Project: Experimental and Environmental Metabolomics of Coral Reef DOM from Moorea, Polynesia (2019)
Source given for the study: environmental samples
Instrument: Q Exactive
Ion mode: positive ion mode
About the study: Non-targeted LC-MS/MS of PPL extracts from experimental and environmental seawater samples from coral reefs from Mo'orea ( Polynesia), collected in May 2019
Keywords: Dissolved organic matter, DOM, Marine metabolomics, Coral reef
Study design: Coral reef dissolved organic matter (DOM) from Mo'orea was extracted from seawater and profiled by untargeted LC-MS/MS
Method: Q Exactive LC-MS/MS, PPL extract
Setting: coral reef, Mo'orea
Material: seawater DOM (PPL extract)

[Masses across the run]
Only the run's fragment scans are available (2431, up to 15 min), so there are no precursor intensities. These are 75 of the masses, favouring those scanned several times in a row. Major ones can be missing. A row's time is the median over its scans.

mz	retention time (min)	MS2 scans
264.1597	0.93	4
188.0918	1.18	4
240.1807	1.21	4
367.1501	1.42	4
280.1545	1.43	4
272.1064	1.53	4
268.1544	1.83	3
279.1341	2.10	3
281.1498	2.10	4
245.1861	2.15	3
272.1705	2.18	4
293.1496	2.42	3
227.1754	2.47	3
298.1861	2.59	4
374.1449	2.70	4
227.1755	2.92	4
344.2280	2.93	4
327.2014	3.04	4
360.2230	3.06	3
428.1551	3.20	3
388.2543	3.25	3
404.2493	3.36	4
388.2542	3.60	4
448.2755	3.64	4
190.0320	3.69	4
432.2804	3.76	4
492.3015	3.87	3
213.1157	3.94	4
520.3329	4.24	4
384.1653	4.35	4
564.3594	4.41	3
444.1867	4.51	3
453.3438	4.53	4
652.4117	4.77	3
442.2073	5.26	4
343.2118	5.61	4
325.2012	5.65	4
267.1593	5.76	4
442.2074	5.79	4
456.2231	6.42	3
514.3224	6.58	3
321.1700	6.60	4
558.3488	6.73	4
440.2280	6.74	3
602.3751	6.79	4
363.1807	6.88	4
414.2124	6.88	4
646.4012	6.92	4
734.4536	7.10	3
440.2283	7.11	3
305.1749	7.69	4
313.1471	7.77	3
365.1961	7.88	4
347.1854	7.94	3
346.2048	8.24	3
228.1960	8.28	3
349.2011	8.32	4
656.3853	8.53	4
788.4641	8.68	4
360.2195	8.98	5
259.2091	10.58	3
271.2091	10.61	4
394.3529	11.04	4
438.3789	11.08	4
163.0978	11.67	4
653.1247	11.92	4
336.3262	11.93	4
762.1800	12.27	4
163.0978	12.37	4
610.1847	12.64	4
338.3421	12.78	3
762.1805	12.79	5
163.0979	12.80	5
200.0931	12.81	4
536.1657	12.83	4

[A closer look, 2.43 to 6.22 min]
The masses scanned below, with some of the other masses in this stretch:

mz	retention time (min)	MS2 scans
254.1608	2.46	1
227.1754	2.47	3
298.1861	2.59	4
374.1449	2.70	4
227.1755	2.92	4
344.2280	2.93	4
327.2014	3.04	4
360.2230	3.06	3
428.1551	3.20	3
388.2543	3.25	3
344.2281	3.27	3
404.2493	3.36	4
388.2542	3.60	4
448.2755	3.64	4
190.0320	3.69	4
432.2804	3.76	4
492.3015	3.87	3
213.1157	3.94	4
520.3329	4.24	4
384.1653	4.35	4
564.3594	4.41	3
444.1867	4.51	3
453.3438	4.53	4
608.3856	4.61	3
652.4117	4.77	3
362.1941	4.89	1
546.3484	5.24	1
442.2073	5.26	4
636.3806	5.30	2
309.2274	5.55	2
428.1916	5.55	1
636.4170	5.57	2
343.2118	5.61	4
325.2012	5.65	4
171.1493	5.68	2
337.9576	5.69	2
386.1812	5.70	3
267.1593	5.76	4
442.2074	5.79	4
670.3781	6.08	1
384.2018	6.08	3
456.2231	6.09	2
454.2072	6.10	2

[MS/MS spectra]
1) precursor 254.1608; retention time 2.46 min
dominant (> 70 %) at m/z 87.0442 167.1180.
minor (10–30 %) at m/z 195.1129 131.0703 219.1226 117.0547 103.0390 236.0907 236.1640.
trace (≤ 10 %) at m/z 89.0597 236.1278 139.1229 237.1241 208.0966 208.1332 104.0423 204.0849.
C10H24NO6+; most likely C10H20O6 as [M+NH4]+. No structure assigned. A better scan would help confirm this. Confidence 0.88.
Peaks:
m/z 219.1226 C10H19O5+ (H2O + NH3 lost)
m/z 131.0703 C6H11O3+
m/z 117.0547 C5H9O3+
m/z 103.0390 C4H7O3+
m/z 89.0597 C4H9O2+
m/z 87.0442 C4H7O2+
Structure candidates for C10H20O6 [M+NH4]+, most likely first:
4% 1,4,7,10,13-pentaoxacyclopentadecan-2-ol, OC1COCCOCCOCCOCCO1
3% methyl 3-[2-[2-(2-hydroxyethoxy)ethoxy]ethoxy]propanoate, COC(=O)CCOCCOCCOCCO
3% 2-[2-[2-(2-hydroxyethoxy)ethoxy]ethoxy]ethyl acetate, CC(=O)OCCOCCOCCOCCO (in silico)
90% other

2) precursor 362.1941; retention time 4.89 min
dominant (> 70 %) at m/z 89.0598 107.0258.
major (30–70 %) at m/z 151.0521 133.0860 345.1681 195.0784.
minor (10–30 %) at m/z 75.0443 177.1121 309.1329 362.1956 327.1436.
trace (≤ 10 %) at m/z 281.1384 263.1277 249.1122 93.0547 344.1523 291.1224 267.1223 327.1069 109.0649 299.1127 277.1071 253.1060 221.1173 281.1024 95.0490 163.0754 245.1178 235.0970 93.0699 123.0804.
C14H33ClNO7+; most likely C14H29ClO7 as [M+NH4]+. No structure assigned. Confidence 0.91.
Peaks:
m/z 362.1956 precursor
m/z 345.1681 C14H30ClO7+ (NH3 lost)
m/z 195.0784 C8H16ClO3+
m/z 177.1121 C8H17O4+
m/z 163.0754 C10H11O2+
m/z 151.0521 C6H12ClO2+
m/z 133.0860 C6H13O3+
m/z 123.0804 C8H11O+
m/z 109.0649 C7H9O+
m/z 107.0258 C4H8ClO+
m/z 95.0490 C6H7O+
m/z 93.0699 C7H9+
m/z 93.0547 C3H9O3+
m/z 89.0598 C4H9O2+
m/z 75.0443 C3H7O2+
Structure candidates for C14H29ClO7 [M+NH4]+, most likely first:
43% OCCOCCOCCOCCOCCOCCOCCCl
57% other

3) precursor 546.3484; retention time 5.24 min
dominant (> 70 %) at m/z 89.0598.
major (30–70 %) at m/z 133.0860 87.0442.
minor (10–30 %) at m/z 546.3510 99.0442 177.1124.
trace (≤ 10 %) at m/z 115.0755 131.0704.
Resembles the [M+NH4]+ spectrum of undecaethylene glycol (OCCOCCOCCOCCOCCOCCOCCOCCOCCOCCOCCO, m/z 520.3328); the precursor differs by +C2H2. That gives C24H48O12 ([M+NH4]+). Treat the relationship as a lead only.
Peaks:
m/z 546.3510 precursor
m/z 177.1124 C8H17O4+
m/z 133.0860 C6H13O3+
m/z 131.0704 C6H11O3+
m/z 115.0755 C6H11O2+
m/z 89.0598 C4H9O2+
m/z 87.0442 C4H7O2+

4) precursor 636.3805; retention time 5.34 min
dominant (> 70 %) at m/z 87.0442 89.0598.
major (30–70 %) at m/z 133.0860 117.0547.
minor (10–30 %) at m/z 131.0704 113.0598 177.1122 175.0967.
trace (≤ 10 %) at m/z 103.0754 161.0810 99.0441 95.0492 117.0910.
C27H58NO15+; most likely C27H54O15 as [M+NH4]+. No structure assigned. Confidence 0.96.
Peaks:
m/z 177.1122 C8H17O4+
m/z 175.0967 C8H15O4+
m/z 161.0810 C7H13O4+
m/z 133.0860 C6H13O3+
m/z 131.0704 C6H11O3+
m/z 117.0910 C6H13O2+
m/z 117.0547 C5H9O3+
m/z 113.0598 C6H9O2+
m/z 103.0754 C5H11O2+
m/z 99.0441 C5H7O2+
m/z 95.0492 C6H7O+
m/z 89.0598 C4H9O2+
m/z 87.0442 C4H7O2+
Structure candidates for C27H54O15 [M+NH4]+, most likely first:
13% O=C(O)CCOCCOCCOCCOCCOCCOCCOCCOCCOCCOCCOCCOCCO
13% COC(=O)COCCOCCOCCOCCOCCOCCOCCOCCOCCOCCOCCOCCO
74% other

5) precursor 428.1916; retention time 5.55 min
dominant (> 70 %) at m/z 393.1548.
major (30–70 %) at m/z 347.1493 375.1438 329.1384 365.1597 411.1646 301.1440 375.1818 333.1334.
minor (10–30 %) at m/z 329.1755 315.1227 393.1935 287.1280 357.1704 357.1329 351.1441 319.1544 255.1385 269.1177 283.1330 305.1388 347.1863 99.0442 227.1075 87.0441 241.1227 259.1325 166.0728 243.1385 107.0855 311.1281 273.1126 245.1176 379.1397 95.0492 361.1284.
C20H30NO9+; most likely C20H26O9 as [M+NH4]+. No structure assigned. Confidence 0.97.
Peaks:
m/z 411.1646 C20H27O9+ (NH3 lost)
m/z 393.1548 C20H25O8+ (H2O + NH3 lost)
m/z 379.1397 C19H23O8+
m/z 375.1438 C20H23O7+ (2 H2O + NH3 lost)
m/z 365.1597 C19H25O7+ (CH5NO2 lost)
m/z 361.1284 C19H21O7+
m/z 357.1329 C20H21O6+
m/z 351.1441 C18H23O7+ (C2H7NO2 lost)
m/z 347.1493 C19H23O6+
m/z 333.1334 C18H21O6+
m/z 329.1384 C19H21O5+
m/z 319.1544 C18H23O5+
m/z 315.1227 C18H19O5+
m/z 311.1281 C19H19O4+
m/z 305.1388 C17H21O5+
m/z 301.1440 C18H21O4+
m/z 287.1280 C17H19O4+
m/z 283.1330 C18H19O3+
m/z 269.1177 C17H17O3+
m/z 259.1325 C16H19O3+
m/z 255.1385 C17H19O2+
m/z 245.1176 C15H17O3+
m/z 243.1385 C16H19O2+
m/z 227.1075 C15H15O2+
m/z 107.0855 C8H11+
m/z 99.0442 C5H7O2+
m/z 95.0492 C6H7O+
m/z 87.0441 C4H7O2+

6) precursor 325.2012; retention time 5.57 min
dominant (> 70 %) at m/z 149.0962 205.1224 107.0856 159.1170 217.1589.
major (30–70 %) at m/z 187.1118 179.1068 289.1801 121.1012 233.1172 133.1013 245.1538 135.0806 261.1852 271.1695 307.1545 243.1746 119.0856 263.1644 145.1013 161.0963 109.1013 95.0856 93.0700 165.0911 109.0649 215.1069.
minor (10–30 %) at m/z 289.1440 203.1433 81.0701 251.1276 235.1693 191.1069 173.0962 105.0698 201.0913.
Ion formula C18H29O5+; adduct and structure open. Confidence 0.99.
Peaks:
m/z 289.1801 C18H25O3+ (2 H2O lost)
m/z 271.1695 C18H23O2+ (3 H2O lost)
m/z 263.1644 C16H23O3+ (C2H6O2 lost)
m/z 261.1852 C17H25O2+ (CH2O2 + H2O lost)
m/z 251.1276 C14H19O4+ (C4H10O lost)
m/z 245.1538 C16H21O2+
m/z 243.1746 C17H23O+
m/z 235.1693 C15H23O2+ (C3H6O3 lost)
m/z 217.1589 C15H21O+
m/z 205.1224 C13H17O2+
m/z 203.1433 C14H19O+
m/z 191.1069 C12H15O2+
m/z 179.1068 C11H15O2+
m/z 173.0962 C12H13O+
m/z 165.0911 C10H13O2+
m/z 161.0963 C11H13O+
m/z 159.1170 C12H15+
m/z 149.0962 C10H13O+
m/z 145.1013 C11H13+
m/z 135.0806 C9H11O+
m/z 133.1013 C10H13+
m/z 121.1012 C9H13+
m/z 119.0856 C9H11+
m/z 109.1013 C8H13+
m/z 109.0649 C7H9O+
m/z 107.0856 C8H11+
m/z 105.0698 C8H9+
m/z 95.0856 C7H11+
m/z 93.0700 C7H9+
m/z 81.0701 C6H9+

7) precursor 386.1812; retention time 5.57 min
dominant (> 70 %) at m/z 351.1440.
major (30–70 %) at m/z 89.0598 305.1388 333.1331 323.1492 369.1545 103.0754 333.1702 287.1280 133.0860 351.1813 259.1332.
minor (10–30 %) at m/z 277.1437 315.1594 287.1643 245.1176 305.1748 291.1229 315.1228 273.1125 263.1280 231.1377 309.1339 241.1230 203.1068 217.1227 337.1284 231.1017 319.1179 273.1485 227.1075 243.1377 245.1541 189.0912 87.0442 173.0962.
C18H28NO8+; most likely C18H24O8 as [M+NH4]+. No structure assigned. Confidence 0.98.
Peaks:
m/z 369.1545 C18H25O8+ (NH3 lost)
m/z 351.1440 C18H23O7+ (H2O + NH3 lost)
m/z 337.1284 C17H21O7+
m/z 333.1331 C18H21O6+ (2 H2O + NH3 lost)
m/z 323.1492 C17H23O6+ (CH5NO2 lost)
m/z 319.1179 C17H19O6+
m/z 315.1228 C18H19O5+
m/z 309.1339 C16H21O6+ (C2H7NO2 lost)
m/z 305.1388 C17H21O5+
m/z 291.1229 C16H19O5+
m/z 287.1280 C17H19O4+
m/z 277.1437 C16H21O4+
m/z 273.1485 C17H21O3+
m/z 273.1125 C16H17O4+
m/z 263.1280 C15H19O4+
m/z 259.1332 C16H19O3+
m/z 245.1541 C16H21O2+
m/z 245.1176 C15H17O3+
m/z 243.1377 C16H19O2+
m/z 241.1230 C16H17O2+
m/z 231.1377 C15H19O2+
m/z 227.1075 C15H15O2+
m/z 217.1227 C14H17O2+
m/z 203.1068 C13H15O2+
m/z 189.0912 C12H13O2+
m/z 173.0962 C12H13O+
m/z 133.0860 C6H13O3+
m/z 103.0754 C5H11O2+
m/z 89.0598 C4H9O2+
m/z 87.0442 C4H7O2+

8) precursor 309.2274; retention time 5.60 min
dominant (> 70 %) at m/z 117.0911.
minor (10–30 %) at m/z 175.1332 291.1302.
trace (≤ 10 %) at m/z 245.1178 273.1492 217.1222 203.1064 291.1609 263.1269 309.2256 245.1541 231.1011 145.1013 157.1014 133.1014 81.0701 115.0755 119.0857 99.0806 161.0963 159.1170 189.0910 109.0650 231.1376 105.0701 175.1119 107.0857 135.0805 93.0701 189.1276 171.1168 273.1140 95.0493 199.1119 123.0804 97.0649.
C15H33O6+; most likely C15H32O6 as [M+H]+. No structure assigned. Confidence 0.99.
Peaks:
m/z 309.2256 precursor
m/z 175.1332 C9H19O3+
m/z 161.0963 C11H13O+
m/z 159.1170 C12H15+
m/z 157.1014 C12H13+
m/z 145.1013 C11H13+
m/z 135.0805 C9H11O+
m/z 133.1014 C10H13+
m/z 123.0804 C8H11O+
m/z 119.0857 C9H11+
m/z 117.0911 C6H13O2+
m/z 115.0755 C6H11O2+
m/z 109.0650 C7H9O+
m/z 107.0857 C8H11+
m/z 105.0701 C8H9+
m/z 99.0806 C6H11O+
m/z 97.0649 C6H9O+
m/z 95.0493 C6H7O+
m/z 93.0701 C7H9+
m/z 81.0701 C6H9+

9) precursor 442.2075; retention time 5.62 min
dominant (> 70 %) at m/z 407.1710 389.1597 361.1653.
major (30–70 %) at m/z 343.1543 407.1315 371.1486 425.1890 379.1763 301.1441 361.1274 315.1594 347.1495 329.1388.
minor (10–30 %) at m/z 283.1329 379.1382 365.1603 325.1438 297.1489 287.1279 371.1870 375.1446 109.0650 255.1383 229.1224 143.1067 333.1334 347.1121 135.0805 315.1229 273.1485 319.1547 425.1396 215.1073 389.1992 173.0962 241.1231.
C21H32NO9+; most likely C21H28O9 as [M+NH4]+. No structure assigned. Confidence 0.98.
Peaks:
m/z 407.1710 C21H27O8+ (H2O + NH3 lost)
m/z 389.1597 C21H25O7+ (2 H2O + NH3 lost)
m/z 379.1763 C20H27O7+ (CH5NO2 lost)
m/z 379.1382 C19H23O8+
m/z 375.1446 C20H23O7+
m/z 371.1486 C21H23O6+
m/z 365.1603 C19H25O7+ (C2H7NO2 lost)
m/z 361.1653 C20H25O6+
m/z 361.1274 C19H21O7+
m/z 347.1495 C19H23O6+
m/z 347.1121 C18H19O7+
m/z 343.1543 C20H23O5+
m/z 333.1334 C18H21O6+
m/z 329.1388 C19H21O5+
m/z 325.1438 C20H21O4+
m/z 319.1547 C18H23O5+
m/z 315.1594 C19H23O4+
m/z 315.1229 C18H19O5+
m/z 301.1441 C18H21O4+
m/z 297.1489 C19H21O3+
m/z 283.1329 C18H19O3+
m/z 273.1485 C17H21O3+
m/z 241.1231 C16H17O2+
m/z 229.1224 C15H17O2+
m/z 215.1073 C14H15O2+
m/z 173.0962 C12H13O+
m/z 143.1067 C8H15O2+
m/z 135.0805 C9H11O+
m/z 109.0650 C7H9O+

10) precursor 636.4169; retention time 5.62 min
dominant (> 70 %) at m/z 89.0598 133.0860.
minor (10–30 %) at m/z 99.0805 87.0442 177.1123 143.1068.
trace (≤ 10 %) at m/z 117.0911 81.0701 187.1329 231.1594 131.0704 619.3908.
C28H62NO14+; most likely C28H58O14 as [M+NH4]+. No structure assigned. Confidence 0.99.
Peaks:
m/z 619.3908 C28H59O14+ (NH3 lost)
m/z 231.1594 C12H23O4+
m/z 187.1329 C10H19O3+
m/z 177.1123 C8H17O4+
m/z 143.1068 C8H15O2+
m/z 133.0860 C6H13O3+
m/z 131.0704 C6H11O3+
m/z 117.0911 C6H13O2+
m/z 99.0805 C6H11O+
m/z 89.0598 C4H9O2+
m/z 87.0442 C4H7O2+
m/z 81.0701 C6H9+

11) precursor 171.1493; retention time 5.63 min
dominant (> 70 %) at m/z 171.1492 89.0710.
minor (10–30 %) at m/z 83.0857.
C9H19N2O+; most likely C9H18N2O as [M+H]+. No structure assigned. Confidence 0.94.
Peaks:
m/z 171.1492 precursor
m/z 89.0710 C3H9N2O+ (C6H10 lost)
m/z 83.0857 C6H11+ (C3H8N2O lost)
Structure candidates for C9H18N2O [M+H]+, most likely first:
8% 2-amino-N-cyclohexylpropanamide, CC(N)C(=O)NC1CCCCC1
4% 2-(methylamino)-N-(1-methylcyclopentyl)acetamide, CNCC(=O)NC1(C)CCCC1
4% 1-Cyclohexyl-3-ethylurea, CCNC(=O)NC1CCCCC1
84% other

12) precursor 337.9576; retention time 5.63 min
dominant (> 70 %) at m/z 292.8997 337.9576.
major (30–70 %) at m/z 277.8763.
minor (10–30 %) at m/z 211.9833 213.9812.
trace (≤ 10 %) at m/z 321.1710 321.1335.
Ion C14H10BrClNO2+; neutral C14H9BrClNO2, RDBE 10; structure open.

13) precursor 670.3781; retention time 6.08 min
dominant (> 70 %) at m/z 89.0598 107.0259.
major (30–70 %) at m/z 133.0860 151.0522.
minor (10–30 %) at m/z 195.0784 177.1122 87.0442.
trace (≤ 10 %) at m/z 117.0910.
C28H61ClNO14+; most likely C28H57ClO14 as [M+NH4]+. No structure assigned. Confidence 0.97. Likely class: Organooxygen compounds.
Peaks:
m/z 195.0784 C8H16ClO3+
m/z 177.1122 C8H17O4+
m/z 151.0522 C6H12ClO2+
m/z 133.0860 C6H13O3+
m/z 117.0910 C6H13O2+
m/z 107.0259 C4H8ClO+
m/z 89.0598 C4H9O2+
m/z 87.0442 C4H7O2+
Structure candidates for C28H57ClO14 [M+NH4]+, most likely first:
47% OCCOCCOCCOCCOCCOCCOCCOCCOCCOCCOCCOCCOCCOCCCl
53% other

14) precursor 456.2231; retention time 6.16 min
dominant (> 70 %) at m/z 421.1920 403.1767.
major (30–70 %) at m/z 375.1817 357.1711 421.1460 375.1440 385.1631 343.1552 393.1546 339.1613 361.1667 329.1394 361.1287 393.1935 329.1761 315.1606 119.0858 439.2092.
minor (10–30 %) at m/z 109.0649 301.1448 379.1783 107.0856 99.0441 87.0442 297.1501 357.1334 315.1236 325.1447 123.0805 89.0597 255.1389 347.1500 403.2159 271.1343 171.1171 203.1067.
C22H34NO9+; most likely C22H30O9 as [M+NH4]+. No structure assigned.

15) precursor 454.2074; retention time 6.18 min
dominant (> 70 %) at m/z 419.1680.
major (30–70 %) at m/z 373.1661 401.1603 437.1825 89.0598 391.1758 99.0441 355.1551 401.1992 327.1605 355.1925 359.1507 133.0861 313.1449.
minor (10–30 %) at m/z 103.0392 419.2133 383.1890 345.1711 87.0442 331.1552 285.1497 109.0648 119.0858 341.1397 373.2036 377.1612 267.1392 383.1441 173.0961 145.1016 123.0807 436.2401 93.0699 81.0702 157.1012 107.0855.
C22H32NO9+; most likely C22H28O9 as [M+NH4]+. No structure assigned. Confidence 0.95.
Peaks:
m/z 401.1603 C22H25O7+ (2 H2O + NH3 lost)
m/z 391.1758 C21H27O7+ (CH5NO2 lost)
m/z 355.1551 C21H23O5+
m/z 331.1552 C19H23O5+
m/z 285.1497 C18H21O3+
m/z 173.0961 C12H13O+
m/z 157.1012 C12H13+
m/z 145.1016 C11H13+
m/z 133.0861 C6H13O3+
m/z 123.0807 C8H11O+
m/z 119.0858 C9H11+
m/z 109.0648 C7H9O+
m/z 107.0855 C8H11+
m/z 103.0392 C4H7O3+
m/z 99.0441 C5H7O2+
m/z 93.0699 C7H9+
m/z 89.0598 C4H9O2+
m/z 87.0442 C4H7O2+
m/z 81.0702 C6H9+

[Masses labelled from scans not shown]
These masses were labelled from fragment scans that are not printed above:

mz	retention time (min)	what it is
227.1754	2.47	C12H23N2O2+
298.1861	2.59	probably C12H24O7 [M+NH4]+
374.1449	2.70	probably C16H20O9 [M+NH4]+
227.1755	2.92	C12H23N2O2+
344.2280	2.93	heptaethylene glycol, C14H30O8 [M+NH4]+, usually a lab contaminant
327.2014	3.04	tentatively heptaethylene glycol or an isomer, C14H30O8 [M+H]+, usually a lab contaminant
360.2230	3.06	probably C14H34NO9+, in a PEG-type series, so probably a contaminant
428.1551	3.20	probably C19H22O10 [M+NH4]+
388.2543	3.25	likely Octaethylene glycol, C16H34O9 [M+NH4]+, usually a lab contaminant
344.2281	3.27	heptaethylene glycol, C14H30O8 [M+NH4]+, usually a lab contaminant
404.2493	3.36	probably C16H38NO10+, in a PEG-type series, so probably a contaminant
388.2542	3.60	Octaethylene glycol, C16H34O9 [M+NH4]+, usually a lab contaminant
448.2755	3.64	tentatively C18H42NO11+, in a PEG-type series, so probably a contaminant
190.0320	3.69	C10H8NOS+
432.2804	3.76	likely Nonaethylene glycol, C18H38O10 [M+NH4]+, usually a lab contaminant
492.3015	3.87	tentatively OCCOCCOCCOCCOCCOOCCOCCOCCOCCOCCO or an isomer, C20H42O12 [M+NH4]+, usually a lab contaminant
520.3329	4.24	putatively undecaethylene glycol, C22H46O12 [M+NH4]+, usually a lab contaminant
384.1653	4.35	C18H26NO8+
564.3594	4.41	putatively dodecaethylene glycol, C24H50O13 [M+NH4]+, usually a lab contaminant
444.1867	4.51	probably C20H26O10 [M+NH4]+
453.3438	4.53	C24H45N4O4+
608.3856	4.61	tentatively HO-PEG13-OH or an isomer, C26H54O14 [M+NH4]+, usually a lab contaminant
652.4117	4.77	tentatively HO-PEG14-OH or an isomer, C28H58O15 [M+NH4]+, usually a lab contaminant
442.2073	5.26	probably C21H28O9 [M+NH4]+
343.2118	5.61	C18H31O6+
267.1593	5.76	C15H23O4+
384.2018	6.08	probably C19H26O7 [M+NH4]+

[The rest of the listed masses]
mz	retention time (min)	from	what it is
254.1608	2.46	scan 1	probably C10H20O6 [M+NH4]+
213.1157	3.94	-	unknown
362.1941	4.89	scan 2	probably C14H29ClO7 [M+NH4]+, in a PEG-type series, so probably a contaminant
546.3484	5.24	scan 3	probably C24H48O12 [M+NH4]+, in a PEG-type series, so probably a contaminant
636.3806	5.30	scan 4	probably C27H54O15 [M+NH4]+, in a PEG-type series, so probably a contaminant
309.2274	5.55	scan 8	probably C15H32O6 [M+H]+
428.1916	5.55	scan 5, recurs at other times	probably C20H26O9 [M+NH4]+ (perhaps background, or a peak's tail)
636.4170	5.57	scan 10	probably C28H58O14 [M+NH4]+, in a PEG-type series, so probably a contaminant
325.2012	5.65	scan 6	C18H29O5+
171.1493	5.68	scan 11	probably C9H18N2O [M+H]+
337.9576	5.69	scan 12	C14H10BrClNO2+
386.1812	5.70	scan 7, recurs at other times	probably C18H24O8 [M+NH4]+ (perhaps background, or a peak's tail)
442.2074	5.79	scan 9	probably C21H28O9 [M+NH4]+
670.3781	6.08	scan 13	probably C28H57ClO14 [M+NH4]+
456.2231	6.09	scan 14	probably C22H30O9 [M+NH4]+
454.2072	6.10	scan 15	probably C22H28O9 [M+NH4]+